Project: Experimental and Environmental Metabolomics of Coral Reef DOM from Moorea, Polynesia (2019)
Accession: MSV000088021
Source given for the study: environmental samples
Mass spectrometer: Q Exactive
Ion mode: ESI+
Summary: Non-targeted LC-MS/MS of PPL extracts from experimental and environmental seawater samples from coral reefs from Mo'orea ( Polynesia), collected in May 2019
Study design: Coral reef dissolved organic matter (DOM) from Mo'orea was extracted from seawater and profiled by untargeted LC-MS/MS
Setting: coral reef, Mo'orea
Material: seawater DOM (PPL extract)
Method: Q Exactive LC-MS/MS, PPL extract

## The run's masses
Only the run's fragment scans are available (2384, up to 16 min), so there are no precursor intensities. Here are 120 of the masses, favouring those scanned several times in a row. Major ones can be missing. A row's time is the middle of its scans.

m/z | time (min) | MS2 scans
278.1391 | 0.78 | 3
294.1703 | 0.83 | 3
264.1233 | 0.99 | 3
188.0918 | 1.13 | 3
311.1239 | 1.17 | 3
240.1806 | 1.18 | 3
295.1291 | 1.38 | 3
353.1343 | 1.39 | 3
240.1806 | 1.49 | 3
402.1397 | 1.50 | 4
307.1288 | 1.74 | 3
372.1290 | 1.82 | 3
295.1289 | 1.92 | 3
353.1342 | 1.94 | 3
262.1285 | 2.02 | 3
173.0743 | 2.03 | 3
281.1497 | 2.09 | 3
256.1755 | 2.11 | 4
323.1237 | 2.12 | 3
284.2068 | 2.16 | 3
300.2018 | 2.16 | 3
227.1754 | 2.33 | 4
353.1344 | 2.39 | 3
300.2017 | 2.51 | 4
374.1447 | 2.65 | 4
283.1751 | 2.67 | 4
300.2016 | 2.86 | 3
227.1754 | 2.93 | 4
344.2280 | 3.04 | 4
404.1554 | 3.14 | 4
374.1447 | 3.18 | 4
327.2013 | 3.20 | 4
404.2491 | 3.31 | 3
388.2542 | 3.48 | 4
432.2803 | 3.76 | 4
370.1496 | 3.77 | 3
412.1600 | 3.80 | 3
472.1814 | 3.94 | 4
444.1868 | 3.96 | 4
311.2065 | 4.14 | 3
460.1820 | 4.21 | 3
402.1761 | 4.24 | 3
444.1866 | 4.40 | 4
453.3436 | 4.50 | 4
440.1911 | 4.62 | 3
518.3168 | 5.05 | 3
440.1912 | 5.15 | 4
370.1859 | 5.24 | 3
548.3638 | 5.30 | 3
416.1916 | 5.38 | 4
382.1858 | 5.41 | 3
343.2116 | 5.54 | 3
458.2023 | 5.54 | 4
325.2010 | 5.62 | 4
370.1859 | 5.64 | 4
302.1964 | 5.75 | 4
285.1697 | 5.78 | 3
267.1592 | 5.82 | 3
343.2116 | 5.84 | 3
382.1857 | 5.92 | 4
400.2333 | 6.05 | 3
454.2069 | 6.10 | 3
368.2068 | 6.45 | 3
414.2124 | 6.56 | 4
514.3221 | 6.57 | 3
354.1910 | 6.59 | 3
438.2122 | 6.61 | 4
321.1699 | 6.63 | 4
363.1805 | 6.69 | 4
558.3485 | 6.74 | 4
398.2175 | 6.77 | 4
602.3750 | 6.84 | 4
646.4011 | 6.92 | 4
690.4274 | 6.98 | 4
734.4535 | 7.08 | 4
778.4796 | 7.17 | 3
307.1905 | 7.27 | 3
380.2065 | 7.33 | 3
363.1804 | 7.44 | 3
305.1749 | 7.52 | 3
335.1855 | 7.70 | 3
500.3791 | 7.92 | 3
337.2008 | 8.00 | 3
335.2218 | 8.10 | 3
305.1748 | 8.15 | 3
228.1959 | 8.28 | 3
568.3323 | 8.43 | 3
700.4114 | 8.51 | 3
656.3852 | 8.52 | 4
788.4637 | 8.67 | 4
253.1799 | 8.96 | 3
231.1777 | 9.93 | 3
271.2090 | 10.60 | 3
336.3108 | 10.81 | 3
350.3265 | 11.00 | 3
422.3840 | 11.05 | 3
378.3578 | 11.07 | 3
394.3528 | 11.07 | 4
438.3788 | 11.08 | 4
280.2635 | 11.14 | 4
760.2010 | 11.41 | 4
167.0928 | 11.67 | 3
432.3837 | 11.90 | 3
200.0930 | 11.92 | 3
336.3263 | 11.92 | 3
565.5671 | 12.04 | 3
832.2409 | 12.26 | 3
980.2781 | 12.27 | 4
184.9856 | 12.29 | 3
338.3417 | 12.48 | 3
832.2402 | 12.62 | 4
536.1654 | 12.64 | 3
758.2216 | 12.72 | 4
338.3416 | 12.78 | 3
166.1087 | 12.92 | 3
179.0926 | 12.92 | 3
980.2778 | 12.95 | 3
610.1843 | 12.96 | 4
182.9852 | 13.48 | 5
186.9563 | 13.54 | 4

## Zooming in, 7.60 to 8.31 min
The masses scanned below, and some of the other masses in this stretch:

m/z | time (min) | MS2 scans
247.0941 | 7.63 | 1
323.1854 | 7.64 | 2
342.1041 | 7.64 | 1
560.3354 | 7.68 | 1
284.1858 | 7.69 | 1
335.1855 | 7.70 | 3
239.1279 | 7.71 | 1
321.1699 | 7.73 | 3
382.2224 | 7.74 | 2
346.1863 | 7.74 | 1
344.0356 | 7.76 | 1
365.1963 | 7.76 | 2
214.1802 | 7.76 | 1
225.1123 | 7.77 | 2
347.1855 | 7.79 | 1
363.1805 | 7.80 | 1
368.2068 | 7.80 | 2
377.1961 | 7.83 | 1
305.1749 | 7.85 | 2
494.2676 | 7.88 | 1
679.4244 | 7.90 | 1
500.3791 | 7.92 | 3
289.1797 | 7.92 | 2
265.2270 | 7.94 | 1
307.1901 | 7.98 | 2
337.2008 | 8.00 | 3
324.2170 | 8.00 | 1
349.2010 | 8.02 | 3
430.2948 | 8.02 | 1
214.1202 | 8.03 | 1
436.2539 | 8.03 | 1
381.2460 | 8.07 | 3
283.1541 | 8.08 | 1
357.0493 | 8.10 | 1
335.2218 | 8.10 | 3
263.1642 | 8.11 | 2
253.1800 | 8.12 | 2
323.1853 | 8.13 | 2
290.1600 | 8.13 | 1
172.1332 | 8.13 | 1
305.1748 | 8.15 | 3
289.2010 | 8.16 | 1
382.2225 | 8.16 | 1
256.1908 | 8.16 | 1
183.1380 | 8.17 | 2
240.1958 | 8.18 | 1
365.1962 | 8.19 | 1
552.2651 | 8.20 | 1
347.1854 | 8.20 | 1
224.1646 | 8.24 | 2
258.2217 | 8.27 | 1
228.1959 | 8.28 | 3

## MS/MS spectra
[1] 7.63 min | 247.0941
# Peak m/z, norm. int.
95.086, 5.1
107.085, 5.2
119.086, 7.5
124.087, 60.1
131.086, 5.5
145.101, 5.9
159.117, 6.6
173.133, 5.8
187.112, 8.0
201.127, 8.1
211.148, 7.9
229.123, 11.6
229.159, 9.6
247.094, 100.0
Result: Likely formula C12H16O4 ([M+Na]+, ion C12H16NaO4+).

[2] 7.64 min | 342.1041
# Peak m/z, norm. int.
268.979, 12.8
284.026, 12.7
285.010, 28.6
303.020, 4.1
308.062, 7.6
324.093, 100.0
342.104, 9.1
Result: Losses from the precursor: H2O to 324.093.

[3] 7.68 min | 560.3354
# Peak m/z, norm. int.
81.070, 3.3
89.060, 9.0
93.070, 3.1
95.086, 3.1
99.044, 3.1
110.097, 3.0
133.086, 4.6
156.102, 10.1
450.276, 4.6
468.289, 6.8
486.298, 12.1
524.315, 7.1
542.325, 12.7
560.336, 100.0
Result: Ranked ion formulas (unconfirmed): C28H51NO8P+ 0.80. The first would be C28H50NO8P as [M+H]+. Assuming C28H51NO8P+: assigned product ions: 542.325 C28H49NO7P+, 524.315 C28H47NO6P+, 486.298 C25H45NO6P+, 468.289 C25H43NO5P+, 450.276 C25H41NO4P+, 156.102 C8H14NO2+, 110.097 C7H12N+, 99.044 C5H7O2+, 95.086 C7H11+, 93.070 C7H9+, 81.070 C6H9+. Losses from the precursor: H2O to 542.325, 2 H2O to 524.315.

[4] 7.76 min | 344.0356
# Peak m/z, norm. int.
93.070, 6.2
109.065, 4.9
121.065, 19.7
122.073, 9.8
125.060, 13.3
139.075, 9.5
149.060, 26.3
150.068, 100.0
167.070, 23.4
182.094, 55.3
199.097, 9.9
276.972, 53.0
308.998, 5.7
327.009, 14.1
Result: Ranked ion formulas (unconfirmed): C14H15ClNO5S+ 0.39. Losses from the precursor: NH3 to 327.009. Low-mass fragments fit 139.075 C8H11O2+, 125.060 C7H9O2+, 121.065 C8H9O+, 93.070 C7H9+.

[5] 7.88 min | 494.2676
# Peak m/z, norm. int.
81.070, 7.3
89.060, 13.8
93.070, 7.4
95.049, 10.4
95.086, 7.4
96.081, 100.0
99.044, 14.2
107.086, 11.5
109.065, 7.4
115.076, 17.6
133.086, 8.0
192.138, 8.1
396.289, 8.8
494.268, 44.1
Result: Ranked ion formulas (unconfirmed): C26H41NO6P+ 0.08. Low-mass fragments fit 133.086 C6H13O3+, 115.076 C6H11O2+, 109.065 C7H9O+, 107.086 C8H11+, 99.044 C5H7O2+, 96.081 C6H10N+, 95.086 C7H11+, 95.049 C6H7O+, 93.070 C7H9+, 89.060 C4H9O2+, 81.070 C6H9+.

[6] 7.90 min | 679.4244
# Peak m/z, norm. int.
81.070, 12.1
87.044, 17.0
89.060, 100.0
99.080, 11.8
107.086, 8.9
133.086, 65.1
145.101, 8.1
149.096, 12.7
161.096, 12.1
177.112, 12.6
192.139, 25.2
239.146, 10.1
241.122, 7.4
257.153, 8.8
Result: Low-mass fragments fit 149.096 C10H13O+, 145.101 C11H13+, 133.086 C6H13O3+, 107.086 C8H11+, 99.080 C6H11O+, 89.060 C4H9O2+, 87.044 C4H7O2+, 81.070 C6H9+. Commonly read as 133.086 (polyethylene glycol unit), 89.060 (polyethylene glycol unit), though other structures fit.

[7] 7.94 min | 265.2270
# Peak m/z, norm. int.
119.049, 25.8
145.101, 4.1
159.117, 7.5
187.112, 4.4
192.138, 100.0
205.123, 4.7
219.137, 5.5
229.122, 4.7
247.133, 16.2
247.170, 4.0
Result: Ranked ion formulas (unconfirmed): C16H29N2O+ 0.10.

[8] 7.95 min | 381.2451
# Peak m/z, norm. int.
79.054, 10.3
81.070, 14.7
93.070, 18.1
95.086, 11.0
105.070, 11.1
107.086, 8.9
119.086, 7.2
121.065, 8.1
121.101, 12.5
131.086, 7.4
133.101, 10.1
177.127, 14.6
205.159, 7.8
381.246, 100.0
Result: Ranked ion formulas (unconfirmed): C22H37O3S+ 0.11. Low-mass fragments fit 133.101 C10H13+, 131.086 C10H11+, 121.101 C9H13+, 121.065 C8H9O+, 119.086 C9H11+, 107.086 C8H11+, 105.070 C8H9+, 95.086 C7H11+, 93.070 C7H9+, 81.070 C6H9+, 79.054 C6H7+.

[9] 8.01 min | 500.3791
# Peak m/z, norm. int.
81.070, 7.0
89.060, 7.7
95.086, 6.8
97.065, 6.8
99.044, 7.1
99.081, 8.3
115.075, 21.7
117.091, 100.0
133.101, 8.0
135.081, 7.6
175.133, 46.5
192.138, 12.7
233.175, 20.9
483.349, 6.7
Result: [M+NH4]+ of C24H50O9; a weak lead is PPG (8), CC(O)COC(C)COC(C)COC(C)COC(C)COC(C)COC(C)COC(C)CO or something close to it. This scan alone may not settle the call.
Peaks: 81.070 = C6H9+; 89.060 = C4H9O2+; 95.086 = C7H11+; 97.065 = C6H9O+; 99.044 = C5H7O2+; 99.081 = C6H11O+; 115.075 = C6H11O2+; 117.091 = C6H13O2+; 133.101 = C10H13+; 135.081 = C9H11O+; 175.133 = C9H19O3+; 192.138 = C12H18NO+; 233.175 = C12H25O4+
Possible structures for C24H50O9 [M+NH4]+ (probability): PPG (8), CC(O)COC(C)COC(C)COC(C)COC(C)COC(C)COC(C)COC(C)CO 15%; OCCCOCCCOCCCOCCCOCCCOCCCOCCCOCCCO 3%; other 82%

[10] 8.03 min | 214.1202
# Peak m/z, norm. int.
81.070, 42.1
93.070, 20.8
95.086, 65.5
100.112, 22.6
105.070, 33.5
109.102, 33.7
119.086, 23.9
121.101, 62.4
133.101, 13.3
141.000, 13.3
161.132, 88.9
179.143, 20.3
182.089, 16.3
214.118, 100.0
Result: Tentative composition C12H17NNaO+.
Peaks: 81.070 = C6H9+ (C6H8NNaO lost); 93.070 = C7H9+ (C5H8NNaO lost); 95.086 = C7H11+ (C5H6NNaO lost); 100.112 = C6H14N+ (C6H3NaO lost); 105.070 = C8H9+ (C4H8NNaO lost); 109.102 = C8H13+ (C4H4NNaO lost); 119.086 = C9H11+ (C3H6NNaO lost); 121.101 = C9H13+ (C3H4NNaO lost); 133.101 = C10H13+ (C2H4NNaO lost); 161.132 = C12H17+ (NNaO lost)

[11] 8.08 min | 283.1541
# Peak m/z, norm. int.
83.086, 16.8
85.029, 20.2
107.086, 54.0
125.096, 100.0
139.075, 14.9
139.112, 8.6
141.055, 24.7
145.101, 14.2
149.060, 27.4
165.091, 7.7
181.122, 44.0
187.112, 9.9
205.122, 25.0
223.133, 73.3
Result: Likely formula C15H22O5 ([M+H]+, ion C15H23O5+).
Peaks: 83.086 = C6H11+; 85.029 = C4H5O2+ (C11H18O3 lost); 107.086 = C8H11+ (C7H12O5 lost); 125.096 = C8H13O+ (C7H10O4 lost); 139.075 = C8H11O2+ (C7H12O3 lost); 139.112 = C9H15O+ (C6H8O4 lost); 141.055 = C7H9O3+ (C8H14O2 lost); 145.101 = C11H13+ (C4H10O5 lost); 149.060 = C9H9O2+ (C6H14O3 lost); 165.091 = C10H13O2+ (C5H10O3 lost); 181.122 = C11H17O2+ (C4H6O3 lost); 187.112 = C13H15O+; 205.122 = C13H17O2+ (C2H6O3 lost); 223.133 = C13H19O3+ (C2H4O2 lost)

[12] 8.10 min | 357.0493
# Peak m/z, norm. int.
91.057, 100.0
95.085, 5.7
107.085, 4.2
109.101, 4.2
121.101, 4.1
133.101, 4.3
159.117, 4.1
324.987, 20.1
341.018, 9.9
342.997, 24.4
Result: Ranked ion formulas (unconfirmed): C15H18ClN2O2S2+ 0.87. The first would be C15H17ClN2O2S2 as [M+H]+. Assuming C15H18ClN2O2S2+: peaks explained: 341.018 C14H14ClN2O2S2+, 159.117 C12H15+, 133.101 C10H13+, 121.101 C9H13+, 109.101 C8H13+, 107.085 C8H11+, 95.085 C7H11+, 91.057 C4H11S+.

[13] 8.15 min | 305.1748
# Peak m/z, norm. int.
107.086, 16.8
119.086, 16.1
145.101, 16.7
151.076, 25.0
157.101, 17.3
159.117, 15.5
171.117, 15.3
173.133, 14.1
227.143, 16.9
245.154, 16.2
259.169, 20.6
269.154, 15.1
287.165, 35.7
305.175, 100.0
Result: The ion is C18H25O4+.
Peaks: 107.086 = C8H11+ (C10H14O4 lost); 119.086 = C9H11+ (C9H14O4 lost); 145.101 = C11H13+ (C7H12O4 lost); 151.076 = C9H11O2+ (C9H14O2 lost); 157.101 = C12H13+ (C6H12O4 lost); 159.117 = C12H15+ (C6H10O4 lost); 171.117 = C13H15+ (C5H10O4 lost); 173.133 = C13H17+ (C5H8O4 lost); 227.143 = C16H19O+ (C2H6O3 lost); 245.154 = C16H21O2+ (C2H4O2 lost); 259.169 = C17H23O2+ (CH2O2 lost); 269.154 = C18H21O2+ (2 H2O lost); 287.165 = C18H23O3+ (H2O lost); 305.175 = C18H25O4+ precursor

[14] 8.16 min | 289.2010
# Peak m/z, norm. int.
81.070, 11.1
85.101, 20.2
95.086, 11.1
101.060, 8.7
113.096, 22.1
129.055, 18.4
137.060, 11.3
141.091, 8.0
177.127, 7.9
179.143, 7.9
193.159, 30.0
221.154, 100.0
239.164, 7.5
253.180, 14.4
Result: Likely formula C15H28O5 ([M+H]+, ion C15H29O5+).
Peaks: 81.070 = C6H9+; 85.101 = C6H13+; 95.086 = C7H11+ (C8H18O5 lost); 101.060 = C5H9O2+ (C10H20O3 lost); 113.096 = C7H13O+ (C8H16O4 lost); 129.055 = C6H9O3+ (C9H20O2 lost); 137.060 = C8H9O2+; 141.091 = C8H13O2+ (C7H16O3 lost); 177.127 = C12H17O+; 179.143 = C12H19O+; 193.159 = C13H21O+; 221.154 = C14H21O2+; 239.164 = C14H23O3+; 253.180 = C15H25O3+ (2 H2O lost)

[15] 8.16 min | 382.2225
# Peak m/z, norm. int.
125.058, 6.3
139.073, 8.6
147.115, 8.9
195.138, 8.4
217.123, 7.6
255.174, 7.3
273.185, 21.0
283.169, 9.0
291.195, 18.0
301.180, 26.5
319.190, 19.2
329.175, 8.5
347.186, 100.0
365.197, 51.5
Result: Likely formula C20H28O6 ([M+NH4]+, ion C20H32NO6+).
Peaks: 195.138 = C12H19O2+ (C8H13NO4 lost); 217.123 = C14H17O2+ (C6H15NO4 lost); 255.174 = C18H23O+; 273.185 = C18H25O2+ (C2H7NO4 lost); 283.169 = C19H23O2+; 291.195 = C18H27O3+ (C2H5NO3 lost); 301.180 = C19H25O3+; 319.190 = C19H27O4+ (CH5NO2 lost); 329.175 = C20H25O4+ (2 H2O + NH3 lost); 347.186 = C20H27O5+ (H2O + NH3 lost); 365.197 = C20H29O6+ (NH3 lost)

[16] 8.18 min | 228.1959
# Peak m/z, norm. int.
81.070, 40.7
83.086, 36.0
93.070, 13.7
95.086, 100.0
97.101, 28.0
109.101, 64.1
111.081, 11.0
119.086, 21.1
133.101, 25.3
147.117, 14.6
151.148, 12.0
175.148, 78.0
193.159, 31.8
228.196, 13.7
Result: The ion is C13H26NO2+.
Peaks: 81.070 = C6H9+ (C7H17NO2 lost); 83.086 = C6H11+ (C7H15NO2 lost); 93.070 = C7H9+; 95.086 = C7H11+ (C6H15NO2 lost); 97.101 = C7H13+ (C6H13NO2 lost); 109.101 = C8H13+ (C5H13NO2 lost); 111.081 = C7H11O+ (C6H15NO lost); 119.086 = C9H11+; 133.101 = C10H13+; 147.117 = C11H15+; 151.148 = C11H19+ (C2H7NO2 lost); 175.148 = C13H19+ (2 H2O + NH3 lost); 193.159 = C13H21O+ (H2O + NH3 lost); 228.196 = C13H26NO2+ precursor

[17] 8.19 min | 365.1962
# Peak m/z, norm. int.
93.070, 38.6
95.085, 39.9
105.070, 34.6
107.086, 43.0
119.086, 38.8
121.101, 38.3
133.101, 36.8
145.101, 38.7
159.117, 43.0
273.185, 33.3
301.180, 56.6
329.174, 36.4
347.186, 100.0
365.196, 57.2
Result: Comes out with scan 15, and the two masses fit one molecule, C20H28O6, as [M+NH4]+ there and [M+H]+ here. The ion is then C20H29O6+.
Peaks: 93.070 = C7H9+; 95.085 = C7H11+; 105.070 = C8H9+; 107.086 = C8H11+; 119.086 = C9H11+; 121.101 = C9H13+; 133.101 = C10H13+; 145.101 = C11H13+; 159.117 = C12H15+; 273.185 = C18H25O2+ (C2H4O4 lost); 301.180 = C19H25O3+ (CH2O2 + H2O lost); 329.174 = C20H25O4+ (2 H2O lost); 347.186 = C20H27O5+ (H2O lost); 365.196 = C20H29O6+ precursor

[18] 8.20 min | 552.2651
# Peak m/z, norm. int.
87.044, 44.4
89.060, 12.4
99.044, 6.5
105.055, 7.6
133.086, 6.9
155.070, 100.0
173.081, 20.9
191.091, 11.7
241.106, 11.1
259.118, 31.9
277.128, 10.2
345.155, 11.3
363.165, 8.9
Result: Likely CC(O)CC(=O)OC(C)CC(=O)OC(C)CC(=O)OC(C)CC(=O)OC(C)CC(=O)OC(C)CC(=O)O (C24H38O13, [M+NH4]+).
Peaks: 87.044 = C4H7O2+; 89.060 = C4H9O2+; 99.044 = C5H7O2+; 105.055 = C4H9O3+; 133.086 = C6H13O3+ (*C(C)OC(=O)CC(C)O); 155.070 = C8H11O3+; 173.081 = C8H13O4+; 191.091 = C8H15O5+; 241.106 = C12H17O5+; 259.118 = C12H19O6+; 277.128 = C12H21O7+; 345.155 = C16H25O8+; 363.165 = C16H27O9+ (C8H15NO4 lost)
Possible structures for C24H38O13 [M+NH4]+ (probability): CC(O)CC(=O)OC(C)CC(=O)OC(C)CC(=O)OC(C)CC(=O)OC(C)CC(=O)OC(C)CC(=O)O 74%; other 26%

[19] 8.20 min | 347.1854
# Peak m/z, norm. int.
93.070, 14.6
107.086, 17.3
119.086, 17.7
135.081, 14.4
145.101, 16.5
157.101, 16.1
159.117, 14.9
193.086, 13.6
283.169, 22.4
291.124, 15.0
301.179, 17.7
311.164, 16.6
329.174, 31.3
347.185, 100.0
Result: Appears at about the same time as scan 15, and together they fit one molecule, C20H28O6, as [M+NH4]+ there and [M+H-H2O]+ here. The ion is then C20H27O5+.
Peaks: 93.070 = C7H9+; 107.086 = C8H11+; 119.086 = C9H11+; 135.081 = C9H11O+; 145.101 = C11H13+; 157.101 = C12H13+ (C8H14O5 lost); 159.117 = C12H15+ (C8H12O5 lost); 193.086 = C11H13O3+ (C9H14O2 lost); 283.169 = C19H23O2+ (CH2O2 + H2O lost); 291.124 = C16H19O5+ (C4H8 lost); 301.179 = C19H25O3+ (CH2O2 lost); 311.164 = C20H23O3+ (2 H2O lost); 329.174 = C20H25O4+ (H2O lost); 347.185 = C20H27O5+ precursor
Possible structures (probability): Amarolide, CC1CC(O)C(=O)C2(C)C1CC1OC(=O)CC3C(C)C(=O)C(O)C2C13C as [M+H-H2O]+ 14%; CC1=CC(=O)C(O)C2(C)C1CC1OC(=O)CC3C(C)C(=O)CC2C13C as [M+H]+ (in silico) 3%; other 83%

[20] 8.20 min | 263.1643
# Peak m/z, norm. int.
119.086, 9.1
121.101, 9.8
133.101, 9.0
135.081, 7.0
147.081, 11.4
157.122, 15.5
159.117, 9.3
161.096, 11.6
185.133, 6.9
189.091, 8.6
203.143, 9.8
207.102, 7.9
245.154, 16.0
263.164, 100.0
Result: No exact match. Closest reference: Damsin, C=C1C(=O)OC2C1CCC(C)C1CCC(=O)C12C ([M+H]+ 249.1485), shifted by +14.0157 (+CH2). 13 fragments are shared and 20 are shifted. Formula C16H22O3, [M+H]+. Treat the relationship as a lead only.
Peaks: 119.086 = C9H11+ (C7H12O3 lost); 121.101 = C9H13+ (C7H10O3 lost); 133.101 = C10H13+ (C6H10O3 lost); 135.081 = C9H11O+ (C7H12O2 lost); 147.081 = C10H11O+ (C6H12O2 lost); 159.117 = C12H15+ (C4H8O3 lost); 161.096 = C11H13O+ (C5H10O2 lost); 185.133 = C14H17+ (C2H6O3 lost); 189.091 = C12H13O2+ (C4H10O lost); 203.143 = C14H19O+ (C2H4O2 lost); 245.154 = C16H21O2+ (H2O lost); 263.164 = C16H23O3+ precursor

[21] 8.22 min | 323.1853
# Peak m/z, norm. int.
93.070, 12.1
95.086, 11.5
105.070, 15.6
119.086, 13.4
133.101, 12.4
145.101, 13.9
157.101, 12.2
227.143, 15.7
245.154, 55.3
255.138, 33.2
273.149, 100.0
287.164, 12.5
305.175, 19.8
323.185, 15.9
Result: Likely formula C18H26O5 ([M+H]+, ion C18H27O5+).
Peaks: 93.070 = C7H9+; 95.086 = C7H11+; 105.070 = C8H9+; 119.086 = C9H11+; 133.101 = C10H13+ (C8H14O5 lost); 145.101 = C11H13+ (C7H14O5 lost); 157.101 = C12H13+ (C6H14O5 lost); 227.143 = C16H19O+; 245.154 = C16H21O2+ (C2H6O3 lost); 255.138 = C17H19O2+; 273.149 = C17H21O3+; 287.164 = C18H23O3+ (2 H2O lost); 305.175 = C18H25O4+ (H2O lost); 323.185 = C18H27O5+ precursor

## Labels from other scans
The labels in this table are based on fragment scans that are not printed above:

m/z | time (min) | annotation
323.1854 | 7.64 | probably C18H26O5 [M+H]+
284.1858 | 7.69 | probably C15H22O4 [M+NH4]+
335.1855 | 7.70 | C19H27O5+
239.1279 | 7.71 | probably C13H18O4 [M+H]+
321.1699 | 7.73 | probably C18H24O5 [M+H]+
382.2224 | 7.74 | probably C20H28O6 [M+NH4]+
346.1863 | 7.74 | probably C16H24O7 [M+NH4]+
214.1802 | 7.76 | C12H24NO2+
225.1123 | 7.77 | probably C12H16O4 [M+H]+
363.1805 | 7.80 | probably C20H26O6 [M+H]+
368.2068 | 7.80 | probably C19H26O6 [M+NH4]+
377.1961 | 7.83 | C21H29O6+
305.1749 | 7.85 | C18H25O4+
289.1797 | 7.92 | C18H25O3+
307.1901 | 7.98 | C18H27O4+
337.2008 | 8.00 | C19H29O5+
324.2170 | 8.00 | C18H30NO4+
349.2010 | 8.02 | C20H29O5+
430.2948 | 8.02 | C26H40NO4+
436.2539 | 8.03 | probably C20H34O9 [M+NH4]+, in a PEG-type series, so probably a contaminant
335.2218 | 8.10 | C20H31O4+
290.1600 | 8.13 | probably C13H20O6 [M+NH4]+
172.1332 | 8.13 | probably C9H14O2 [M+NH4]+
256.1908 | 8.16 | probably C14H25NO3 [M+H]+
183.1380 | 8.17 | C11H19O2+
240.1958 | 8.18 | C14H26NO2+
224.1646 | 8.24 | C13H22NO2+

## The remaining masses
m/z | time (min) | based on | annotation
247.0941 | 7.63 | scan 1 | probably C12H16O4 [M+Na]+
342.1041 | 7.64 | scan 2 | not assigned
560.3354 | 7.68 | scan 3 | not assigned
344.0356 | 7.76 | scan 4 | not assigned
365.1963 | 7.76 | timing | probably [M+H]+ of the molecule that gives 382.2224 (C20H28O6)
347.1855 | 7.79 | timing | probably [M+H-H2O]+ of the molecule that gives 382.2224 (C20H28O6)
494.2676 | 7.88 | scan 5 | not assigned
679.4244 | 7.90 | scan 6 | not assigned
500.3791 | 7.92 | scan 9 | tentatively PPG (8) or an isomer, C24H50O9 [M+NH4]+, usually a lab contaminant
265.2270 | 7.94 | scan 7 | not assigned
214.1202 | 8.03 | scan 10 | tentatively C12H17NNaO+
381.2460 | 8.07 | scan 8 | not assigned
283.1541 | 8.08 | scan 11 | probably C15H22O5 [M+H]+
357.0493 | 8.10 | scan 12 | not assigned
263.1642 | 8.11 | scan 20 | probably C16H22O3 [M+H]+
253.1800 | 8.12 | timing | probably [M+H-2H2O]+ of the molecule that gives 289.2010 (C15H28O5)
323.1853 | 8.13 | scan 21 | probably C18H26O5 [M+H]+
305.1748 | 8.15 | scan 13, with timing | probably [M+H-H2O]+ of the molecule that gives 323.1853 (C18H26O5)
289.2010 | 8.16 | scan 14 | probably C15H28O5 [M+H]+
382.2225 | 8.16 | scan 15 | probably C20H28O6 [M+NH4]+
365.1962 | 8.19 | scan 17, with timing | probably [M+H]+ of the molecule that gives 382.2225 (C20H28O6)
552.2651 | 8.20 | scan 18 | likely CC(O)CC(=O)OC(C)CC(=O)OC(C)CC(=O)OC(C)CC(=O)OC(C)CC(=O)OC(C)CC(=O)O, C24H38O13 [M+NH4]+, usually a lab contaminant
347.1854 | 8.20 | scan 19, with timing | probably [M+H-H2O]+ of the molecule that gives 382.2225 (C20H28O6)
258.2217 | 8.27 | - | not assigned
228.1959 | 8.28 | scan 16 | C13H26NO2+

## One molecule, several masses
- At 7.74 min, 3 masses probably come from one molecule, C20H28O6: 382.2224 [M+NH4]+, 365.1963 [M+H]+ and 347.1855 [M+H-H2O]+.
- At 8.13 min, 2 masses probably come from one molecule, C18H26O5: 323.1853 [M+H]+ and 305.1748 [M+H-H2O]+.
- At 8.16 min, 2 masses probably come from one molecule, C15H28O5: 289.2010 [M+H]+ and 253.1800 [M+H-2H2O]+.
- At 8.16 min, 3 masses probably come from one molecule, C20H28O6: 382.2225 [M+NH4]+, 365.1962 [M+H]+ and 347.1854 [M+H-H2O]+.